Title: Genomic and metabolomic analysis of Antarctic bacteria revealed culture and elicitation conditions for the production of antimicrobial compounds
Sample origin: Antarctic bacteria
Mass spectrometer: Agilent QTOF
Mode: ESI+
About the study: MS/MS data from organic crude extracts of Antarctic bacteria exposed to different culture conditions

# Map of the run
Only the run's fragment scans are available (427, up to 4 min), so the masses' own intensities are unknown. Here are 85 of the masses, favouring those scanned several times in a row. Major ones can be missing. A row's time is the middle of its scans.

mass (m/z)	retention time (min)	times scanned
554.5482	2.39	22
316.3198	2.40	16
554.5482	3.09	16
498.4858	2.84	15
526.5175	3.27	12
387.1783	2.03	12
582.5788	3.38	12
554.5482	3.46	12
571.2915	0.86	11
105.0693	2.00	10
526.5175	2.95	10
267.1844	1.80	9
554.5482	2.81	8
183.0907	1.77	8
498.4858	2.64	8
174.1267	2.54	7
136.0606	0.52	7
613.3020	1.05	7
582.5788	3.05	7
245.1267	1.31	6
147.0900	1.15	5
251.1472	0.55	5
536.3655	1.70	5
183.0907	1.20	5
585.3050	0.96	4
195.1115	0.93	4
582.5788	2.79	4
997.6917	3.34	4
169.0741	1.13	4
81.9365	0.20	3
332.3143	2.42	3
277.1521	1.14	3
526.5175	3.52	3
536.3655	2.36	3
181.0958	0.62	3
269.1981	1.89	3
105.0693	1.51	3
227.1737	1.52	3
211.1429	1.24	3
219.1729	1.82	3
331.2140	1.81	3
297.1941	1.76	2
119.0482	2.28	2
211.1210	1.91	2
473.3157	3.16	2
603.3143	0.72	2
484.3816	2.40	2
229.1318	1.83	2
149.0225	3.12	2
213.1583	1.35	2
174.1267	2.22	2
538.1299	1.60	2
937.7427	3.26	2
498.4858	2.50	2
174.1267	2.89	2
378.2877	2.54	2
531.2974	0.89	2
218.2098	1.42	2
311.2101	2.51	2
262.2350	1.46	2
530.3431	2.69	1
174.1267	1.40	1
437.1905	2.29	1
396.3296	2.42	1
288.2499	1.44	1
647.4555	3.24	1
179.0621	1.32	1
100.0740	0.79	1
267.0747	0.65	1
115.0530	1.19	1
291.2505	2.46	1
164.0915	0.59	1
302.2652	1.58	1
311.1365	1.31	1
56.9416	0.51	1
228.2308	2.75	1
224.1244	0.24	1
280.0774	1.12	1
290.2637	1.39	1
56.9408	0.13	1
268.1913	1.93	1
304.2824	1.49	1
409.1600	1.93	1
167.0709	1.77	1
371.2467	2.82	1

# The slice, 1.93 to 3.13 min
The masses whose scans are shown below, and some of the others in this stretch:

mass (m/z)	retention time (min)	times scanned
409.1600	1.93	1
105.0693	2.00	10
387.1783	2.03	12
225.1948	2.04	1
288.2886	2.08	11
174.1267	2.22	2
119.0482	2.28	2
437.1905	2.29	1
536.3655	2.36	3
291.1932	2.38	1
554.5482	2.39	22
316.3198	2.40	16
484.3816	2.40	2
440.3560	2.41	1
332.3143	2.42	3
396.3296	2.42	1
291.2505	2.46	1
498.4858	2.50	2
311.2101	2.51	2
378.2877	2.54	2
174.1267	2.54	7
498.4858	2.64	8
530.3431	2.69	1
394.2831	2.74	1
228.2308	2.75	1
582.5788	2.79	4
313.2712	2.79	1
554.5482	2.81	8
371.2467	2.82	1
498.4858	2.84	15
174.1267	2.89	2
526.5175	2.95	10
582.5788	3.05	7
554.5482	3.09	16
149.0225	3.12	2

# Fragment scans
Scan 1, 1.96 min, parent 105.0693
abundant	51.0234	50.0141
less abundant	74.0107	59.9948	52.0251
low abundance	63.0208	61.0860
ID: Ion formula C8H9+; adduct and structure open. (p = 1.00).
Peaks:
51.0234: C4H3+ loss of C4H6

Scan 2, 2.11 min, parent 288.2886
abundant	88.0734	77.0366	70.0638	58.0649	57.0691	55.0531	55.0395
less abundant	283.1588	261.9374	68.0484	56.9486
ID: Ion formula C17H38NO2+; adduct and structure open. (p = 1.00).
Peaks:
70.0638: C4H8N+
68.0484: C4H6N+
58.0649: C3H8N+
57.0691: C4H9+
55.0531: C4H7+

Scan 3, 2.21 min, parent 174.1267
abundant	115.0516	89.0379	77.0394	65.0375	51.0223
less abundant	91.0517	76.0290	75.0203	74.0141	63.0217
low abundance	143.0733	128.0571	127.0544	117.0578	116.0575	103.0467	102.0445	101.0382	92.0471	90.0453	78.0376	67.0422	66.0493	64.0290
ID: Ion formula C12H16N+; adduct and structure open. (p = 1.00).
Peaks:
101.0382: C8H5+ loss of C4H11N
89.0379: C7H5+ loss of C5H11N
77.0394: C6H5+ loss of C6H11N
65.0375: C5H5+ loss of C7H11N
63.0217: C5H3+ loss of C7H13N
51.0223: C4H3+ loss of C8H13N

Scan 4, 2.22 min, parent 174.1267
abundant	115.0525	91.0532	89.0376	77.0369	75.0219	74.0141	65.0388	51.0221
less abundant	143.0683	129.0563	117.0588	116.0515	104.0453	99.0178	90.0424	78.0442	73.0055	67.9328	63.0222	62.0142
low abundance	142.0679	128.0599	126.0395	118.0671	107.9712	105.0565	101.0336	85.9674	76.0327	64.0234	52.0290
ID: Ion formula C12H16N+; adduct and structure open. (p = 1.00).
Peaks:
115.0525: C9H7+ loss of C3H9N
91.0532: C7H7+ loss of C5H9N
89.0376: C7H5+ loss of C5H11N
77.0369: C6H5+ loss of C6H11N
65.0388: C5H5+ loss of C7H11N
63.0222: C5H3+ loss of C7H13N
51.0221: C4H3+ loss of C8H13N

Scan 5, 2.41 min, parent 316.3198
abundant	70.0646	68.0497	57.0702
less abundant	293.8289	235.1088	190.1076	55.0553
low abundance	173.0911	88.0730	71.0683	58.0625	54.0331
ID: [M+H]+ of C19H41NO2; a weak lead is 2-[2-hydroxyethyl(pentadecyl)amino]ethanol, CCCCCCCCCCCCCCCN(CCO)CCO or something close to it. (p = 0.53). Class: Organonitrogen compounds.
Peaks:
70.0646: C4H8N+
68.0497: C4H6N+
57.0702: C4H9+
55.0553: C4H7+
54.0331: C3H4N+

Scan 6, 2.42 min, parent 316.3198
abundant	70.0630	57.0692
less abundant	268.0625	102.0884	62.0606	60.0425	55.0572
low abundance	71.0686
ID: Ion formula C19H42NO2+; adduct and structure open. This scan alone may not settle the call. Some main peaks are unassigned, so the spectrum may be mixed.

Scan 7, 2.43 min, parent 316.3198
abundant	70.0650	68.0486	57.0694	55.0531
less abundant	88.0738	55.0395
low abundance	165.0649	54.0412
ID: [M+H]+ of C19H41NO2; a weak lead is 2-[2-hydroxyethyl(pentadecyl)amino]ethanol, CCCCCCCCCCCCCCCN(CCO)CCO or something close to it. (p = 0.56). Class: Organonitrogen compounds.
Peaks:
88.0738: C4H10NO+
70.0650: C4H8N+
68.0486: C4H6N+
57.0694: C4H9+
55.0531: C4H7+

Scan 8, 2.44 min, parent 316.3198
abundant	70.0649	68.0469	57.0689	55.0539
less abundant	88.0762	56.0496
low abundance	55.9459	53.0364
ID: [M+H]+ of C19H41NO2; a weak lead is 2-[2-hydroxyethyl(pentadecyl)amino]ethanol, CCCCCCCCCCCCCCCN(CCO)CCO or something close to it. (p = 0.55). Class: Organonitrogen compounds.
Peaks:
88.0762: C4H10NO+
70.0649: C4H8N+
57.0689: C4H9+
56.0496: C3H6N+
55.0539: C4H7+

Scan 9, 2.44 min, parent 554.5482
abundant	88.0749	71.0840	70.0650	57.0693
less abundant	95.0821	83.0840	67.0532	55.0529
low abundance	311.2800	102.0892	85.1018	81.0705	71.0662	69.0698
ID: Ion formula probably C35H72NO3+. (p = 0.88).
Peaks:
85.1018: C6H13+
83.0840: C6H11+
81.0705: C6H9+
71.0840: C5H11+
69.0698: C5H9+
67.0532: C5H7+
57.0693: C4H9+
55.0529: C4H7+

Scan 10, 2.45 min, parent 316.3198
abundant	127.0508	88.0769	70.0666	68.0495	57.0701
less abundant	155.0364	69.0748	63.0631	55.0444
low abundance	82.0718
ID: Ion formula C19H42NO2+; adduct and structure open. This scan alone may not settle the call.

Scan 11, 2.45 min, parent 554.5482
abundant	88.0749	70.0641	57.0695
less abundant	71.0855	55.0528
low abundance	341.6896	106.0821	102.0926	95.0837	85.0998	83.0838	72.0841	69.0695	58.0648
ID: Ion formula probably C35H72NO3+. (p = 0.88).
Peaks:
95.0837: C7H11+
85.0998: C6H13+
83.0838: C6H11+
71.0855: C5H11+
69.0695: C5H9+
57.0695: C4H9+
55.0528: C4H7+

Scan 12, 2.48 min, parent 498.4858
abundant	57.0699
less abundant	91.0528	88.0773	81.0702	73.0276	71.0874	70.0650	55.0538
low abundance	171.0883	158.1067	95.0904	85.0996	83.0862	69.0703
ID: Ion formula C31H64NO3+; adduct and structure open. This scan alone may not settle the call. (p = 0.91).
Peaks:
91.0528: C7H7+
85.0996: C6H13+
83.0862: C6H11+
81.0702: C6H9+
73.0276: C3H5O2+
69.0703: C5H9+
57.0699: C4H9+
55.0538: C4H7+

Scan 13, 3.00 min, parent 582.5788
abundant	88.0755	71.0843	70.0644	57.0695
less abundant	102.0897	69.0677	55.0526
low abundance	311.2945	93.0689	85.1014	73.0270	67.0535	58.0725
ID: Ranked ion formulas (unconfirmed): C37H76NO3+ 0.80. The first would be C37H75NO3 as [M+H]+. Under C37H76NO3+: assigned ions: 311.2945 C20H39O2+, 102.0897 C5H12NO+, 93.0689 C7H9+, 88.0755 C4H10NO+, 85.1014 C6H13+, 73.0270 C3H5O2+, 71.0843 C5H11+, 70.0644 C4H8N+, 67.0535 C5H7+, 57.0695 C4H9+, 55.0526 C4H7+.

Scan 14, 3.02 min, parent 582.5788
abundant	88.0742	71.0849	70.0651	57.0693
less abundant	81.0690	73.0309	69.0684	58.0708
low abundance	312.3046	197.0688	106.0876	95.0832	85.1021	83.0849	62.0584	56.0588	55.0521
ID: Ranked ion formulas (unconfirmed): C37H76NO3+ 0.78. The first would be C37H75NO3 as [M+H]+. Under C37H76NO3+: fragments: 88.0742 C4H10NO+, 85.1021 C6H13+, 83.0849 C6H11+, 81.0690 C6H9+, 71.0849 C5H11+, 70.0651 C4H8N+, 69.0684 C5H9+, 62.0584 C2H8NO+, 57.0693 C4H9+.

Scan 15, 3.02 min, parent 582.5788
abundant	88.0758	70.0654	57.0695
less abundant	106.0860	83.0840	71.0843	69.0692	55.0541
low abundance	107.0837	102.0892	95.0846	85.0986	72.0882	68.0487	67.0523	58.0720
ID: Ranked ion formulas (unconfirmed): C37H76NO3+ 0.81. The first would be C37H75NO3 as [M+H]+. Under C37H76NO3+: assigned ions: 107.0837 C8H11+, 106.0860 C4H12NO2+, 95.0846 C7H11+, 88.0758 C4H10NO+, 83.0840 C6H11+, 71.0843 C5H11+, 70.0654 C4H8N+, 69.0692 C5H9+, 68.0487 C4H6N+, 57.0695 C4H9+, 55.0541 C4H7+.

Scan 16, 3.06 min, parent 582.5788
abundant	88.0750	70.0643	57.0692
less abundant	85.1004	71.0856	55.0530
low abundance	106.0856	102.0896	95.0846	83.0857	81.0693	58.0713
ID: Ranked ion formulas (unconfirmed): C37H76NO3+ 0.79. The first would be C37H75NO3 as [M+H]+. Under C37H76NO3+: peaks explained: 106.0856 C4H12NO2+, 102.0896 C5H12NO+, 95.0846 C7H11+, 88.0750 C4H10NO+, 85.1004 C6H13+, 83.0857 C6H11+, 81.0693 C6H9+, 71.0856 C5H11+, 70.0643 C4H8N+, 57.0692 C4H9+, 55.0530 C4H7+.

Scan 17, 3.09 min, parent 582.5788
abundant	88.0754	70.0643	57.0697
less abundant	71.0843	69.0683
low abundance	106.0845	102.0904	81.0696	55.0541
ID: Ranked ion formulas (unconfirmed): C37H76NO3+ 0.82. The first would be C37H75NO3 as [M+H]+. Under C37H76NO3+: fragments: 106.0845 C4H12NO2+, 102.0904 C5H12NO+, 88.0754 C4H10NO+, 81.0696 C6H9+, 71.0843 C5H11+, 70.0643 C4H8N+, 69.0683 C5H9+, 57.0697 C4H9+, 55.0541 C4H7+.

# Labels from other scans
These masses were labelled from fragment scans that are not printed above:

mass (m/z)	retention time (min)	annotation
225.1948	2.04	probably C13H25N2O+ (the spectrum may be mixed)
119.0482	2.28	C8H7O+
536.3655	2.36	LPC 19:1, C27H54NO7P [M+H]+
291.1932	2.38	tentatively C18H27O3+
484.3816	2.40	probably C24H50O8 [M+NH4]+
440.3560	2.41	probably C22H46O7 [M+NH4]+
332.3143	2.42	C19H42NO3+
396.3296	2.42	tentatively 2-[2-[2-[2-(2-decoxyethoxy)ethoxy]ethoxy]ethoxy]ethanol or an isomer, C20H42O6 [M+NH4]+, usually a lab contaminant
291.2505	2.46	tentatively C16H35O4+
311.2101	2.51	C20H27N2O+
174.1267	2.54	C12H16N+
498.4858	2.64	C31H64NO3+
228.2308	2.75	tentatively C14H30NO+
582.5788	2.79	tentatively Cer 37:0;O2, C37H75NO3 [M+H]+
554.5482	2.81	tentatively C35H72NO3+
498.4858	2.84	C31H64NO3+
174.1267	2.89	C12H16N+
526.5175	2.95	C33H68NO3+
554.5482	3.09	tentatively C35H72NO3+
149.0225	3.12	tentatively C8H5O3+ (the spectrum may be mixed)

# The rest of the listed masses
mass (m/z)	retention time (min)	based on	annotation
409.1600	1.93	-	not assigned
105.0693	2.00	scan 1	C8H9+
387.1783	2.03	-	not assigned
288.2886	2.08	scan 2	C17H38NO2+
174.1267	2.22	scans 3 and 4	C12H16N+
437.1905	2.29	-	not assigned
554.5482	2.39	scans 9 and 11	tentatively C35H72NO3+
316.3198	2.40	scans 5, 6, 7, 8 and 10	tentatively 2-[2-hydroxyethyl(pentadecyl)amino]ethanol or an isomer, C19H41NO2 [M+H]+, usually a lab contaminant
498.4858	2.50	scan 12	probably C31H64NO3+
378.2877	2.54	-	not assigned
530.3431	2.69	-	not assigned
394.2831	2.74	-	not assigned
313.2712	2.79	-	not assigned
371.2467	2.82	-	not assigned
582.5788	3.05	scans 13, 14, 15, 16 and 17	not assigned